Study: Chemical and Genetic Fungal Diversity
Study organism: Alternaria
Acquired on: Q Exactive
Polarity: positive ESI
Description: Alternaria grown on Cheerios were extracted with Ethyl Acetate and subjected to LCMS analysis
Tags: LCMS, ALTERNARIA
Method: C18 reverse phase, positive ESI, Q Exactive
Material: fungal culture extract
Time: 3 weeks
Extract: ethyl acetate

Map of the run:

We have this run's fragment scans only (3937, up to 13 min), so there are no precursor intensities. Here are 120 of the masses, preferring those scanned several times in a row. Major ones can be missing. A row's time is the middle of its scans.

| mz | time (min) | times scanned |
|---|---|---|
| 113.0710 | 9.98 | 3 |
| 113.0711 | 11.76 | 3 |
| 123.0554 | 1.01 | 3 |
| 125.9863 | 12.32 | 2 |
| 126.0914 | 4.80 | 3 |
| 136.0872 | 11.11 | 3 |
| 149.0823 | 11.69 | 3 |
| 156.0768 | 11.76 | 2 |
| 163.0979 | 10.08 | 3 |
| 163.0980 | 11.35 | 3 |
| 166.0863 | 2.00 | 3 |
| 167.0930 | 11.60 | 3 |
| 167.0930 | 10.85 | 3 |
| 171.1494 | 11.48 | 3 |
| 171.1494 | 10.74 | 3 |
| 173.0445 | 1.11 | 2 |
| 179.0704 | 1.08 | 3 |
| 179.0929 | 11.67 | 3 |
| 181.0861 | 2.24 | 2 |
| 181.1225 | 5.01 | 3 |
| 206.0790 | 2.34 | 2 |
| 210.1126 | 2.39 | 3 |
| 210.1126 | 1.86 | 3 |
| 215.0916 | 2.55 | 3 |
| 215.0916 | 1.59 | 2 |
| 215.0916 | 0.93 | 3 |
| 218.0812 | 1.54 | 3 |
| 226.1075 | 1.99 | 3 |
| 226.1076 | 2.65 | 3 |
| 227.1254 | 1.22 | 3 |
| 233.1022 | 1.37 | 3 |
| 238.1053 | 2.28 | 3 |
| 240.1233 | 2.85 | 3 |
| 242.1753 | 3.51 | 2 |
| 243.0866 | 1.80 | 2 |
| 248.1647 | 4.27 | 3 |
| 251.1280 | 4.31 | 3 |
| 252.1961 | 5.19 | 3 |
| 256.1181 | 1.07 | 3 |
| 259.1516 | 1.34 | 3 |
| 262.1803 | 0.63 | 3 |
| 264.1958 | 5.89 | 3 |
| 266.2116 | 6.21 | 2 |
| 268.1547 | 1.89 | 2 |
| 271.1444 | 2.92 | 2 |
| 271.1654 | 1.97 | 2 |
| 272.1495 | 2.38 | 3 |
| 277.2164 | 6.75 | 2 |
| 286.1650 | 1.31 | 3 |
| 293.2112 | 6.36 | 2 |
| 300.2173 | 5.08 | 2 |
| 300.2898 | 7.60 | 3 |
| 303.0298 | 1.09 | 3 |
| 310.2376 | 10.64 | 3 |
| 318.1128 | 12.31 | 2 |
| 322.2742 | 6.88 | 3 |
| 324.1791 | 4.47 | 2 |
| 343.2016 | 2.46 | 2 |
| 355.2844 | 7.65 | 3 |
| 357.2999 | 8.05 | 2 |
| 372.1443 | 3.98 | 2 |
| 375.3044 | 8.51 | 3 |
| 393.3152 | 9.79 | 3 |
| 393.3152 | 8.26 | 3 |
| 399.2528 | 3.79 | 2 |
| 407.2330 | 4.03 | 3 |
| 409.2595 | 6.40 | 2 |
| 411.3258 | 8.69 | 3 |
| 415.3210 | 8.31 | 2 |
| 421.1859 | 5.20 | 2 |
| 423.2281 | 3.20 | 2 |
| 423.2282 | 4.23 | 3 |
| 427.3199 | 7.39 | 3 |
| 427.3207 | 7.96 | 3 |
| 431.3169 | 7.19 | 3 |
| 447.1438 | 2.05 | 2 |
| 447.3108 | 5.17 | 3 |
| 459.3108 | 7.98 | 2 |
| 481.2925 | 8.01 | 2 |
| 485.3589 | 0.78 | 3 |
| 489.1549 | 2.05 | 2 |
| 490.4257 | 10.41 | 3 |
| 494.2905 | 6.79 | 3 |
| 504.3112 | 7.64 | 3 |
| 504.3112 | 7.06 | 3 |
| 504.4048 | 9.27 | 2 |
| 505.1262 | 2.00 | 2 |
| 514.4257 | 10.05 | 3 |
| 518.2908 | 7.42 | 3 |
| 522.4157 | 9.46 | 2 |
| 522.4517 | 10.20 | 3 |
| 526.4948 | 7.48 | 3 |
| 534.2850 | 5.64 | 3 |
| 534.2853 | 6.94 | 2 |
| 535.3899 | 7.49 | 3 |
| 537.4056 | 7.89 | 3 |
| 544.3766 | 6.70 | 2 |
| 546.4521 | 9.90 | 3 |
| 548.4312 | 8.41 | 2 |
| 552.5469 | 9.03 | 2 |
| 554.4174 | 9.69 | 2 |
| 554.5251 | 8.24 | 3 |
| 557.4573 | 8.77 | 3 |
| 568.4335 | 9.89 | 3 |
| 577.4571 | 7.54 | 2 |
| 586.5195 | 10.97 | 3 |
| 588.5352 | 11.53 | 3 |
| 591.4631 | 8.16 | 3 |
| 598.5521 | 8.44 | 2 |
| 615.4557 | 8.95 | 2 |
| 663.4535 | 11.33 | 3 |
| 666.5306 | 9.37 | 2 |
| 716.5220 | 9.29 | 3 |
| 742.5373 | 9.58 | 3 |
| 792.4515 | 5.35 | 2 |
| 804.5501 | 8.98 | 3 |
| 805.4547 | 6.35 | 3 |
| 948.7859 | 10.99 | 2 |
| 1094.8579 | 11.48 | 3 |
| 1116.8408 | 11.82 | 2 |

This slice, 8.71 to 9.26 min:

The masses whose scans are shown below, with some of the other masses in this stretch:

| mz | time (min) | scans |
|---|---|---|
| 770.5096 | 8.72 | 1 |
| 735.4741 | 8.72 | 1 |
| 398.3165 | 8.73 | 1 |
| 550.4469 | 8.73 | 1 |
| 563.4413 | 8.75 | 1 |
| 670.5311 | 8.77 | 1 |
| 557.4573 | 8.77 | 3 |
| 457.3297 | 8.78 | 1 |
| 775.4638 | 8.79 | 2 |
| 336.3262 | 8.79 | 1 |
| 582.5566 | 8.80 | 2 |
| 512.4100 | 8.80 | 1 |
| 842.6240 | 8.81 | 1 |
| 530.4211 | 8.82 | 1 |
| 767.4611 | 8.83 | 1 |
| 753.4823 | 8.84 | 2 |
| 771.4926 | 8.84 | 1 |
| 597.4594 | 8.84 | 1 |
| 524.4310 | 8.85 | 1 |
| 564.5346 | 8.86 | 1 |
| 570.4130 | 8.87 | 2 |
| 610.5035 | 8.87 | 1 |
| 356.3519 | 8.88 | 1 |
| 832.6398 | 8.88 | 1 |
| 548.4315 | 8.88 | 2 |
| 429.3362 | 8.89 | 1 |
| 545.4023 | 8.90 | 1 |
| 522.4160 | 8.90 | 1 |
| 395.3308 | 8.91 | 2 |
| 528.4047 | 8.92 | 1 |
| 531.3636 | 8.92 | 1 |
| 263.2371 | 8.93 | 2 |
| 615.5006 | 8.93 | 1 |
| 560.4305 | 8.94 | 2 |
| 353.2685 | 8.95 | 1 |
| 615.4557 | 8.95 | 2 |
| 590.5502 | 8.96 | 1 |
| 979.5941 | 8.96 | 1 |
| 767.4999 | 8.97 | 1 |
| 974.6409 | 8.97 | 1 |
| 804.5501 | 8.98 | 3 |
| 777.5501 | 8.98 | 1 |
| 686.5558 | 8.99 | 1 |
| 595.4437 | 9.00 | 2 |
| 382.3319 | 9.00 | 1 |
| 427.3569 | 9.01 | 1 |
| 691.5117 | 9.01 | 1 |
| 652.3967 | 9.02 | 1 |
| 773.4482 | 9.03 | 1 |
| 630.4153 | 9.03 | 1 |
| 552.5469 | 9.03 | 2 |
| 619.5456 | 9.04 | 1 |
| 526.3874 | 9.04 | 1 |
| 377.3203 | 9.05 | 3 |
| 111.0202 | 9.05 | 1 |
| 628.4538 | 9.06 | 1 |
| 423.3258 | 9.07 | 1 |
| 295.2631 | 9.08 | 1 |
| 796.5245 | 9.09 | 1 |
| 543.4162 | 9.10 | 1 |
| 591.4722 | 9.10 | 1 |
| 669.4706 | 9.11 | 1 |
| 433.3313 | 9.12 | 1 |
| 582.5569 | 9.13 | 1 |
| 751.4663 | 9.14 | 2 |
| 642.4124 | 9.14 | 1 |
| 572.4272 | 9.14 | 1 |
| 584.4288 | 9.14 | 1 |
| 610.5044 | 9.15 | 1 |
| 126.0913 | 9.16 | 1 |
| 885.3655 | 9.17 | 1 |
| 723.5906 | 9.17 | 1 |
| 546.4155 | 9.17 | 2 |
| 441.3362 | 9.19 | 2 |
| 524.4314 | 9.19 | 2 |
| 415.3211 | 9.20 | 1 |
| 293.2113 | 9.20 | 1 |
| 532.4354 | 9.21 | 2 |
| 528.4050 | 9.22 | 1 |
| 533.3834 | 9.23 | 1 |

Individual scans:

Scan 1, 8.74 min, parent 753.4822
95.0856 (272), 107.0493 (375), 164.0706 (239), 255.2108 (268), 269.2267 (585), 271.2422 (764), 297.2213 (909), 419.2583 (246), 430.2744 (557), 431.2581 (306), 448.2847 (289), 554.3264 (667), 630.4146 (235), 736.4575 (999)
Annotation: Ranked ion formulas (unconfirmed): C47H65N2O6+ 0.23. Losses from the precursor: NH3 to 736.4575. Fragments with one fitting formula: 107.0493 C7H7O+, 95.0856 C7H11+.

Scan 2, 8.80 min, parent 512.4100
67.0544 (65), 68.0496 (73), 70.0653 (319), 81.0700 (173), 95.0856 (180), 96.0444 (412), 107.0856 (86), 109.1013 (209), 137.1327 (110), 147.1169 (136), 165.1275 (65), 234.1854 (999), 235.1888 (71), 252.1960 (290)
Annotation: Ion formula probably C33H54NO3+. Confidence 0.63.

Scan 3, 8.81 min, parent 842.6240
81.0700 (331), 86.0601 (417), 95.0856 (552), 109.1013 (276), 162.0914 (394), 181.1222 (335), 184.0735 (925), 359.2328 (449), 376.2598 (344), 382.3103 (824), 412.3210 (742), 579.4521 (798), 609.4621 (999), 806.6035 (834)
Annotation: Losses from the precursor: 2 H2O to 806.6035. Fragments with one fitting formula: 109.1013 C8H13+, 95.0856 C7H11+, 86.0601 C4H8NO+, 81.0700 C6H9+.

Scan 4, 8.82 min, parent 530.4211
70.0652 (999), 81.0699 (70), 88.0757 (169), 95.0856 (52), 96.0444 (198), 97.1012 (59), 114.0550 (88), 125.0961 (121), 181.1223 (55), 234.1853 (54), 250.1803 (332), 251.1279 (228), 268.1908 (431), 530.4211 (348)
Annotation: The ion is C33H56NO4+. Confidence 0.96. Likely class: Fatty Acyls.

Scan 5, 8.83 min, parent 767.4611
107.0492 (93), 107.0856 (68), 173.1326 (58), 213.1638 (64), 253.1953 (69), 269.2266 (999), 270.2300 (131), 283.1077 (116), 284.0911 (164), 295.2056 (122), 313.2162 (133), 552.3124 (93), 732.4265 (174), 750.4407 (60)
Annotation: Fragments with one fitting formula: 173.1326 C13H17+, 107.0856 C8H11+, 107.0492 C7H7O+.

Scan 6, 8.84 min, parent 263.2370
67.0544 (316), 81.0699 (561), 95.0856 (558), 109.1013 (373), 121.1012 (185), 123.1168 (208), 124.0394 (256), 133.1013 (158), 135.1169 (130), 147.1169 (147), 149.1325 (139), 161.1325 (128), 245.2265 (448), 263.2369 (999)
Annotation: Losses from the precursor: H2O to 245.2265. Fragments with one fitting formula: 123.1168 C9H15+, 109.1013 C8H13+, 95.0856 C7H11+, 81.0699 C6H9+, 67.0544 C5H7+.

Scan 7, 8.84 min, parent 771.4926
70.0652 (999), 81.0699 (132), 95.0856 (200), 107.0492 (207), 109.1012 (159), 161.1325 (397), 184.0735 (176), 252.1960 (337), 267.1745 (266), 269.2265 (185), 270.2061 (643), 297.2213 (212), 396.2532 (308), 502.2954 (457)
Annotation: Fragments with one fitting formula: 161.1325 C12H17+, 109.1012 C8H13+, 107.0492 C7H7O+, 95.0856 C7H11+, 70.0652 C4H8N+.

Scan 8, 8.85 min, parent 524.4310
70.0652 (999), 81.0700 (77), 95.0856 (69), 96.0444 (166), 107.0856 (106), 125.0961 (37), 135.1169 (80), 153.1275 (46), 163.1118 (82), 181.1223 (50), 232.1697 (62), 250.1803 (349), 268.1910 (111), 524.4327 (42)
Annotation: The ion is C31H58NO5+. Confidence 0.99.

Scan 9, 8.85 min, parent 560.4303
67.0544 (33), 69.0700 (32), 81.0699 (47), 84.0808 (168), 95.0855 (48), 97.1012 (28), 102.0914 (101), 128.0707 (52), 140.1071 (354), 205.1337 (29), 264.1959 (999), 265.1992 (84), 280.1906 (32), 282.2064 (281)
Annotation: Ion formula probably C34H58NO5+. A better scan would help confirm this. Confidence 0.73.

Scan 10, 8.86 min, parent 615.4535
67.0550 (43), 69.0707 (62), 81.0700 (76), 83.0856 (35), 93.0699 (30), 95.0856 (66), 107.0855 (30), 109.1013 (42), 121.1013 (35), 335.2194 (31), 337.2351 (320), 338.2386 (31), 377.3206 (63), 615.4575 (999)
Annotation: Fragments with one fitting formula: 121.1013 C9H13+, 109.1013 C8H13+, 95.0856 C7H11+, 83.0856 C6H11+, 81.0700 C6H9+.

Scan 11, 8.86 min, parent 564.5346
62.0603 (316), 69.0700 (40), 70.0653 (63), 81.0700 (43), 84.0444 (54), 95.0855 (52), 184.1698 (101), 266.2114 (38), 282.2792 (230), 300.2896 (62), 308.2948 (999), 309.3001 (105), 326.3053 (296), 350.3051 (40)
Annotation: Ion C36H70NO3+, likely [M+H]+ of C36H69NO3; structure open. Confidence 0.89.
Possible structures for C36H69NO3 [M+H]+ (probability): 0.19 N-hexadecanoyl-N-(2-hydroxyethyl)octadec-9-enamide, CCCCCCCCC=CCCCCCCCC(=O)N(CCO)C(=O)CCCCCCCCCCCCCCC; 0.10 CCCCCCCCC=CCCCCCCCC(=O)NCCOC(=O)CCCCCCCCCCCCCCC (in silico); 0.07 CCCCCCCCC=CCCCCCCCC(=O)OCCNC(=O)CCCCCCCCCCCCCCC (in silico); 0.64 none of these

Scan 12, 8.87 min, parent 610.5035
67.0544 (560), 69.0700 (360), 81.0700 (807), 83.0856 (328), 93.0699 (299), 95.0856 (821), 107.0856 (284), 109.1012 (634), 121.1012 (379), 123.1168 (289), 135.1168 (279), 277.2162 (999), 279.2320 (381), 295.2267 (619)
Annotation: Ion formula probably C36H68NO6+. This ion alone may not settle the call. Confidence 0.73.

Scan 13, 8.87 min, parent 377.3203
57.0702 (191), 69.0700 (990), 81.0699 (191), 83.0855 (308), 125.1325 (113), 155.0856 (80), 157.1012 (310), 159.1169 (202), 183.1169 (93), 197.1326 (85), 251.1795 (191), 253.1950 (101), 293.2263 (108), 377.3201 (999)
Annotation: The ion is C28H41+. Confidence 0.99.

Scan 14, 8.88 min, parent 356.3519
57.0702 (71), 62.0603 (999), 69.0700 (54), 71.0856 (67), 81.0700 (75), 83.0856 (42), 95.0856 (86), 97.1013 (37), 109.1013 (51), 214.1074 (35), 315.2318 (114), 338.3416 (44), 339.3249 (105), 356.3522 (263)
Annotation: Fragments are those of a N-acylethanolamine. Mass fits NAE 20:0, C22H45NO2, as [M+H]+.

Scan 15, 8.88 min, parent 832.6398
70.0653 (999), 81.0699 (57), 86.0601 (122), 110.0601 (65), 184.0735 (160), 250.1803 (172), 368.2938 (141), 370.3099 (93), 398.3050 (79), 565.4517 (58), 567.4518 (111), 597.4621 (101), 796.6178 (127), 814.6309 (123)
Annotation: Losses from the precursor: H2O to 814.6309, 2 H2O to 796.6178. Fragments with one fitting formula: 110.0601 C6H8NO+, 86.0601 C4H8NO+, 81.0699 C6H9+, 70.0653 C4H8N+.

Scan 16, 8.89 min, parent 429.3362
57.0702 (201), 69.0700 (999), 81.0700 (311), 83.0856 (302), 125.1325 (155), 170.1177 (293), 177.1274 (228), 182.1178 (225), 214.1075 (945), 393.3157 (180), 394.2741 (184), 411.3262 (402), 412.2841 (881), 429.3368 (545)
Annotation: Ion C28H45O3+, likely [M+H]+ of C28H44O3; structure open. Confidence 0.74.
Possible structures for C28H44O3 [M+H]+ (probability): 0.09 Ergosterol peroxide, CC(C)C(C)C=CC(C)C1CCC2C1(C)CCC1C23C=CC2(CC(O)CCC12C)OO3; 0.06 3beta,5alpha-dihydroxyergosta-7,22-dien-6-one, CC(C)C(C)C=CC(C)C1CCC2C3=CC(=O)C4(O)CC(O)CCC4(C)C3CCC21C; 0.85 none of these

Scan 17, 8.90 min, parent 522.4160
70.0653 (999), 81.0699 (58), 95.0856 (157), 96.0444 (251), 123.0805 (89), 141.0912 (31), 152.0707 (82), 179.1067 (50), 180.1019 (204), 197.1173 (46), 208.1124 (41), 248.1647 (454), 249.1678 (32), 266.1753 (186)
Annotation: The ion is C31H56NO5+. Confidence 0.97.

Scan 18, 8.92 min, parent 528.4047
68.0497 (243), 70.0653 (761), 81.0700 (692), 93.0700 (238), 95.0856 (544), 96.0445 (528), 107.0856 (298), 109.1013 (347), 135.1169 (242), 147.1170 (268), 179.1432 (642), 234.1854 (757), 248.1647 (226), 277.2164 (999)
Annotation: The ion is C33H54NO4+. Confidence 0.93.

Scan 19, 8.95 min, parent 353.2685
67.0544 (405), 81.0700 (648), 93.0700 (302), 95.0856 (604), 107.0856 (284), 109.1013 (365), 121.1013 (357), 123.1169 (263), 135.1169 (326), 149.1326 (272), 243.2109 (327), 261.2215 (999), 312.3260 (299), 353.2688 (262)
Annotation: The ion is C21H37O4+. Confidence 1.00. Likely class: Fatty Acyls.

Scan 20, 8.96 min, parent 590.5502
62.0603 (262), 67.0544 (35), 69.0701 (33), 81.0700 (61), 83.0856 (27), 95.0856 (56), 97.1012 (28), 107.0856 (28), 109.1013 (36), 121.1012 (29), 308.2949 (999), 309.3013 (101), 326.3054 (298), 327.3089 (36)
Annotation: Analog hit: Cer 36:2;O2 | [M+H-H2O]+ | delta +44.0262 | +C2H4O. That gives C38H72NO3+. The link is tentative.

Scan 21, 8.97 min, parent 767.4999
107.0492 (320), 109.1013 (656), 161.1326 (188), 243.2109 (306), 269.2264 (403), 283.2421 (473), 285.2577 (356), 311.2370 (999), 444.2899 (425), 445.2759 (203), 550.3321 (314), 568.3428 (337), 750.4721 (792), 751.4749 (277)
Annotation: Ion formula probably C48H67N2O6+. Confidence 0.59.

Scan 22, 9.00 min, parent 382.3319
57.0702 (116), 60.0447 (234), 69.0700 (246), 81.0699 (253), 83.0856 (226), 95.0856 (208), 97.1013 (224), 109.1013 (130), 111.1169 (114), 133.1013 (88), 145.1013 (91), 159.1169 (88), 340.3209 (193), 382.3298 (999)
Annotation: Best formula C23H43NO3 as [M+H]+; not identified further.

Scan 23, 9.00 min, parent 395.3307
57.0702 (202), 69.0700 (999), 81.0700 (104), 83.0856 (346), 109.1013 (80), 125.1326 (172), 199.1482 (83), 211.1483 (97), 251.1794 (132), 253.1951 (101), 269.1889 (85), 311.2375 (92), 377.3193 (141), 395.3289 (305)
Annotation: Ion C28H43O+, likely [M+H]+ of C28H42O; structure open. Confidence 0.77.
Possible structures (probability): 0.34 CC(C)C(C)C=CC(C)C1CC=C2C3=C(CCC21C)C1(C)CCC(O)CC1=CC3 as [M+H]+; 0.14 Cerevisterol, CC(C)C(C)C=CC(C)C1CCC2C3=CC(O)C4(O)CC(O)CCC4(C)C3CCC21C as [M+H-2H2O]+; 0.52 none of these

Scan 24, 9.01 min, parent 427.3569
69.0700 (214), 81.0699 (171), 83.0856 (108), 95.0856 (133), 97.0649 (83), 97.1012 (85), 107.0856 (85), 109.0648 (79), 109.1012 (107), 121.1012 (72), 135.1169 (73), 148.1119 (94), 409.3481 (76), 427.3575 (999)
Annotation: Ion C29H47O2+, likely [M+H]+ of C29H46O2; structure open. Confidence 0.91.

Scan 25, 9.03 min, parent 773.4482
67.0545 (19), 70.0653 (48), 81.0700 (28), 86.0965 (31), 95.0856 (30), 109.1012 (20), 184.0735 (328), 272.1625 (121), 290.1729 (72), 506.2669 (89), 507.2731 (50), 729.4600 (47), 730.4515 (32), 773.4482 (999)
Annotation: Losses from the precursor: CO2 to 729.4600. Fragments with one fitting formula: 109.1012 C8H13+, 95.0856 C7H11+, 86.0965 C5H12N+, 81.0700 C6H9+, 70.0653 C4H8N+.

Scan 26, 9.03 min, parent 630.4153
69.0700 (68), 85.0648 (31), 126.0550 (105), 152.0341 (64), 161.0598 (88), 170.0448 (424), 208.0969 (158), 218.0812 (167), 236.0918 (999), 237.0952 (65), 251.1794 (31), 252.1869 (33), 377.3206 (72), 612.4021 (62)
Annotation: Ranked ion formulas (unconfirmed): C40H56NO5+ 0.84. Fragments with one fitting formula: 170.0448 C7H8NO4+, 126.0550 C6H8NO2+, 69.0700 C5H9+.

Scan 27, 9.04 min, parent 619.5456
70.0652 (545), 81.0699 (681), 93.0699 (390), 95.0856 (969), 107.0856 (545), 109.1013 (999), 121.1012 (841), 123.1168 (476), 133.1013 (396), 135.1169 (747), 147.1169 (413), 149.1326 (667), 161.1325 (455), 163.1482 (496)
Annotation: Fragments with one fitting formula: 135.1169 C10H15+, 121.1012 C9H13+, 109.1013 C8H13+, 95.0856 C7H11+, 81.0699 C6H9+.

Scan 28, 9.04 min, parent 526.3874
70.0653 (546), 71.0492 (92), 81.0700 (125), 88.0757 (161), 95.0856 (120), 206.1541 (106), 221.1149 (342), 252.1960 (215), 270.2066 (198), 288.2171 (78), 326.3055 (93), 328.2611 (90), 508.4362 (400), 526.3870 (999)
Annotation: Ion formula probably C31H53NNaO4+. This ion alone may not settle the call. Confidence 0.69.

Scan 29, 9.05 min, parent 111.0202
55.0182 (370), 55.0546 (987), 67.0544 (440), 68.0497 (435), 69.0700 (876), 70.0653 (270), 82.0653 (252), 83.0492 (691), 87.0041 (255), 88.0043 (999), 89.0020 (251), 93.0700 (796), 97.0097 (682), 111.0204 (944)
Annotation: Fragments with one fitting formula: 55.0182 C3H3O+.

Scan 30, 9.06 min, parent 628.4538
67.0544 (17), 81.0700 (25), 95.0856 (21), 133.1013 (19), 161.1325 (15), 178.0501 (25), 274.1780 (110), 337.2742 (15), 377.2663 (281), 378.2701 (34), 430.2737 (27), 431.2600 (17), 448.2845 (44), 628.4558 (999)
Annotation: Ion formula probably C36H63NNaO6+. This ion alone may not settle the call. Confidence 0.62.

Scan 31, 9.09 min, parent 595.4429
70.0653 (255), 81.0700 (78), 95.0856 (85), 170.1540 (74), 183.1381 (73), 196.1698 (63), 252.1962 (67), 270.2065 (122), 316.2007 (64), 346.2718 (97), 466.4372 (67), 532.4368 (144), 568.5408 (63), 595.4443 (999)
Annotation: Ranked ion formulas (unconfirmed): C32H59N4O6+ 0.10. Fragments with one fitting formula: 170.1540 C10H20NO+, 95.0856 C7H11+, 81.0700 C6H9+, 70.0653 C4H8N+.

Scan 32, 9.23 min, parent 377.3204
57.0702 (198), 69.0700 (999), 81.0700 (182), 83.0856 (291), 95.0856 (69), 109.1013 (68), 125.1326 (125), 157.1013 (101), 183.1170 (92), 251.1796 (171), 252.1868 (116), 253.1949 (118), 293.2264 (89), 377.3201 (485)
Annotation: The ion is C28H41+. Confidence 1.00.

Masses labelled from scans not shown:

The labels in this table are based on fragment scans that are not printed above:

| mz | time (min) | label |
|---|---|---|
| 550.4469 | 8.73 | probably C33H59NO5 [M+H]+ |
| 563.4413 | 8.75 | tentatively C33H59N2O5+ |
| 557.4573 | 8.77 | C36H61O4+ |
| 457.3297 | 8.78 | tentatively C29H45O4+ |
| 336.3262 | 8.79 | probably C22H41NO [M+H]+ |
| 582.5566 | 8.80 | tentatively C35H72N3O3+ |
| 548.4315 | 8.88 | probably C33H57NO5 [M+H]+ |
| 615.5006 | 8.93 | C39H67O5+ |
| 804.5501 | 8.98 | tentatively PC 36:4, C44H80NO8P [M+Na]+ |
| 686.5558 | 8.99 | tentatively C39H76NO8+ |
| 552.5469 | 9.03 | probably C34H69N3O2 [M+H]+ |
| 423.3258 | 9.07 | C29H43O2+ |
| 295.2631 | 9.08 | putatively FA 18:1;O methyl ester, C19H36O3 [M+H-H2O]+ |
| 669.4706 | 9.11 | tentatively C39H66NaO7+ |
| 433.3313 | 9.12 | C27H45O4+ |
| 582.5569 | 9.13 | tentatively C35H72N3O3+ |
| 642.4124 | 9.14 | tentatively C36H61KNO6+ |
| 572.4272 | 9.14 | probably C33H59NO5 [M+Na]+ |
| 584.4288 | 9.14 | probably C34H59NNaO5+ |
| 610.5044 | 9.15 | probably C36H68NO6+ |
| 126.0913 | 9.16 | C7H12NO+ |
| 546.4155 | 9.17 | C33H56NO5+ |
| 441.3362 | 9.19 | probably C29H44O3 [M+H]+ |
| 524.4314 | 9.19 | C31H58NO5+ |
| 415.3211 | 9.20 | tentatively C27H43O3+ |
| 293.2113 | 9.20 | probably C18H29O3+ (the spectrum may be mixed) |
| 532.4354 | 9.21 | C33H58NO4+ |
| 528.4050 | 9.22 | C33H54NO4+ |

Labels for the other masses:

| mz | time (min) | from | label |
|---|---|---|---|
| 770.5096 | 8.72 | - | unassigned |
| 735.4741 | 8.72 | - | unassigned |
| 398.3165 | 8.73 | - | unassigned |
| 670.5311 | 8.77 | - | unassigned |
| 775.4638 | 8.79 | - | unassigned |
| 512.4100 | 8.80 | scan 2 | tentatively C33H54NO3+ |
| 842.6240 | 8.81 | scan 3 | unassigned |
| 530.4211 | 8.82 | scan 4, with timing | probably [M+H-H2O]+ of the molecule that gives 548.4315 (C33H57NO5) |
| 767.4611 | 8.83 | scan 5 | unassigned |
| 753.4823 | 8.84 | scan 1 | unassigned |
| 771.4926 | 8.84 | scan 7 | unassigned |
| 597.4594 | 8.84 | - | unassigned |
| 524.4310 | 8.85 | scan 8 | C31H58NO5+ |
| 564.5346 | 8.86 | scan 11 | probably C36H69NO3 [M+H]+ |
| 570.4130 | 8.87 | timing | probably [M+Na]+ of the molecule that gives 548.4315 (C33H57NO5) |
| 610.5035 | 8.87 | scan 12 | tentatively C36H68NO6+ |
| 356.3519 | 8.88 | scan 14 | NAE 20:0, C22H45NO2 [M+H]+ |
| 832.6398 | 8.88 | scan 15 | unassigned |
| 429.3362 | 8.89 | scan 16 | probably C28H44O3 [M+H]+ |
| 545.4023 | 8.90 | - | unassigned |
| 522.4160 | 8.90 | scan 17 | C31H56NO5+ |
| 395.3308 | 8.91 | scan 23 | probably C28H42O [M+H]+ |
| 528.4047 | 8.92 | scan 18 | C33H54NO4+ |
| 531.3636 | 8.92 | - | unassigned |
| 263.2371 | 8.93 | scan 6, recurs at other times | unassigned (perhaps background, or a peak's tail) |
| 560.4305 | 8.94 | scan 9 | tentatively C34H58NO5+ |
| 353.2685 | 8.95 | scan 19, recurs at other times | C21H37O4+ (perhaps background, or a peak's tail) |
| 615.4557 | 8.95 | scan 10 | unassigned |
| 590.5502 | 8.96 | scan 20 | C38H72NO3+ |
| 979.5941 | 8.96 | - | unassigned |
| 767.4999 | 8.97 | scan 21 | tentatively C48H67N2O6+ |
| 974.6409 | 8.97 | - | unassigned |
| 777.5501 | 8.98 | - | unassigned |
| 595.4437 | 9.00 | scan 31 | unassigned |
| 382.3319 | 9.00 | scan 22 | probably C23H43NO3 [M+H]+ |
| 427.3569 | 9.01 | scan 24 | probably C29H46O2 [M+H]+ |
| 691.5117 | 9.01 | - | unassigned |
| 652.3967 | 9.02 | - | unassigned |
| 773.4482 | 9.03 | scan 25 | unassigned |
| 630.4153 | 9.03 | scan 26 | unassigned |
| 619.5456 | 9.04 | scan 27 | unassigned |
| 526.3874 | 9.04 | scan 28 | tentatively C31H53NNaO4+ |
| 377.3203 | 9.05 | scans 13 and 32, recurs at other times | C28H41+ (perhaps background, or a peak's tail) |
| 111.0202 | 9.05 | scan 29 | unassigned |
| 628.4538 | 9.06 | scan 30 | tentatively C36H63NNaO6+ |
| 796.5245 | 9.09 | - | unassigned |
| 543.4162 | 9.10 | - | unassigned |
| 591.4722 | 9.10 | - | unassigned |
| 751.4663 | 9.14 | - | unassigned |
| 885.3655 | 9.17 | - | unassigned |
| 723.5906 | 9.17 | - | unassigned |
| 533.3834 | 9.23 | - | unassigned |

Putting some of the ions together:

- At 8.88 min, 3 masses probably come from one molecule, C33H57NO5: 548.4315 [M+H]+, 570.4130 [M+Na]+ and 530.4211 [M+H-H2O]+.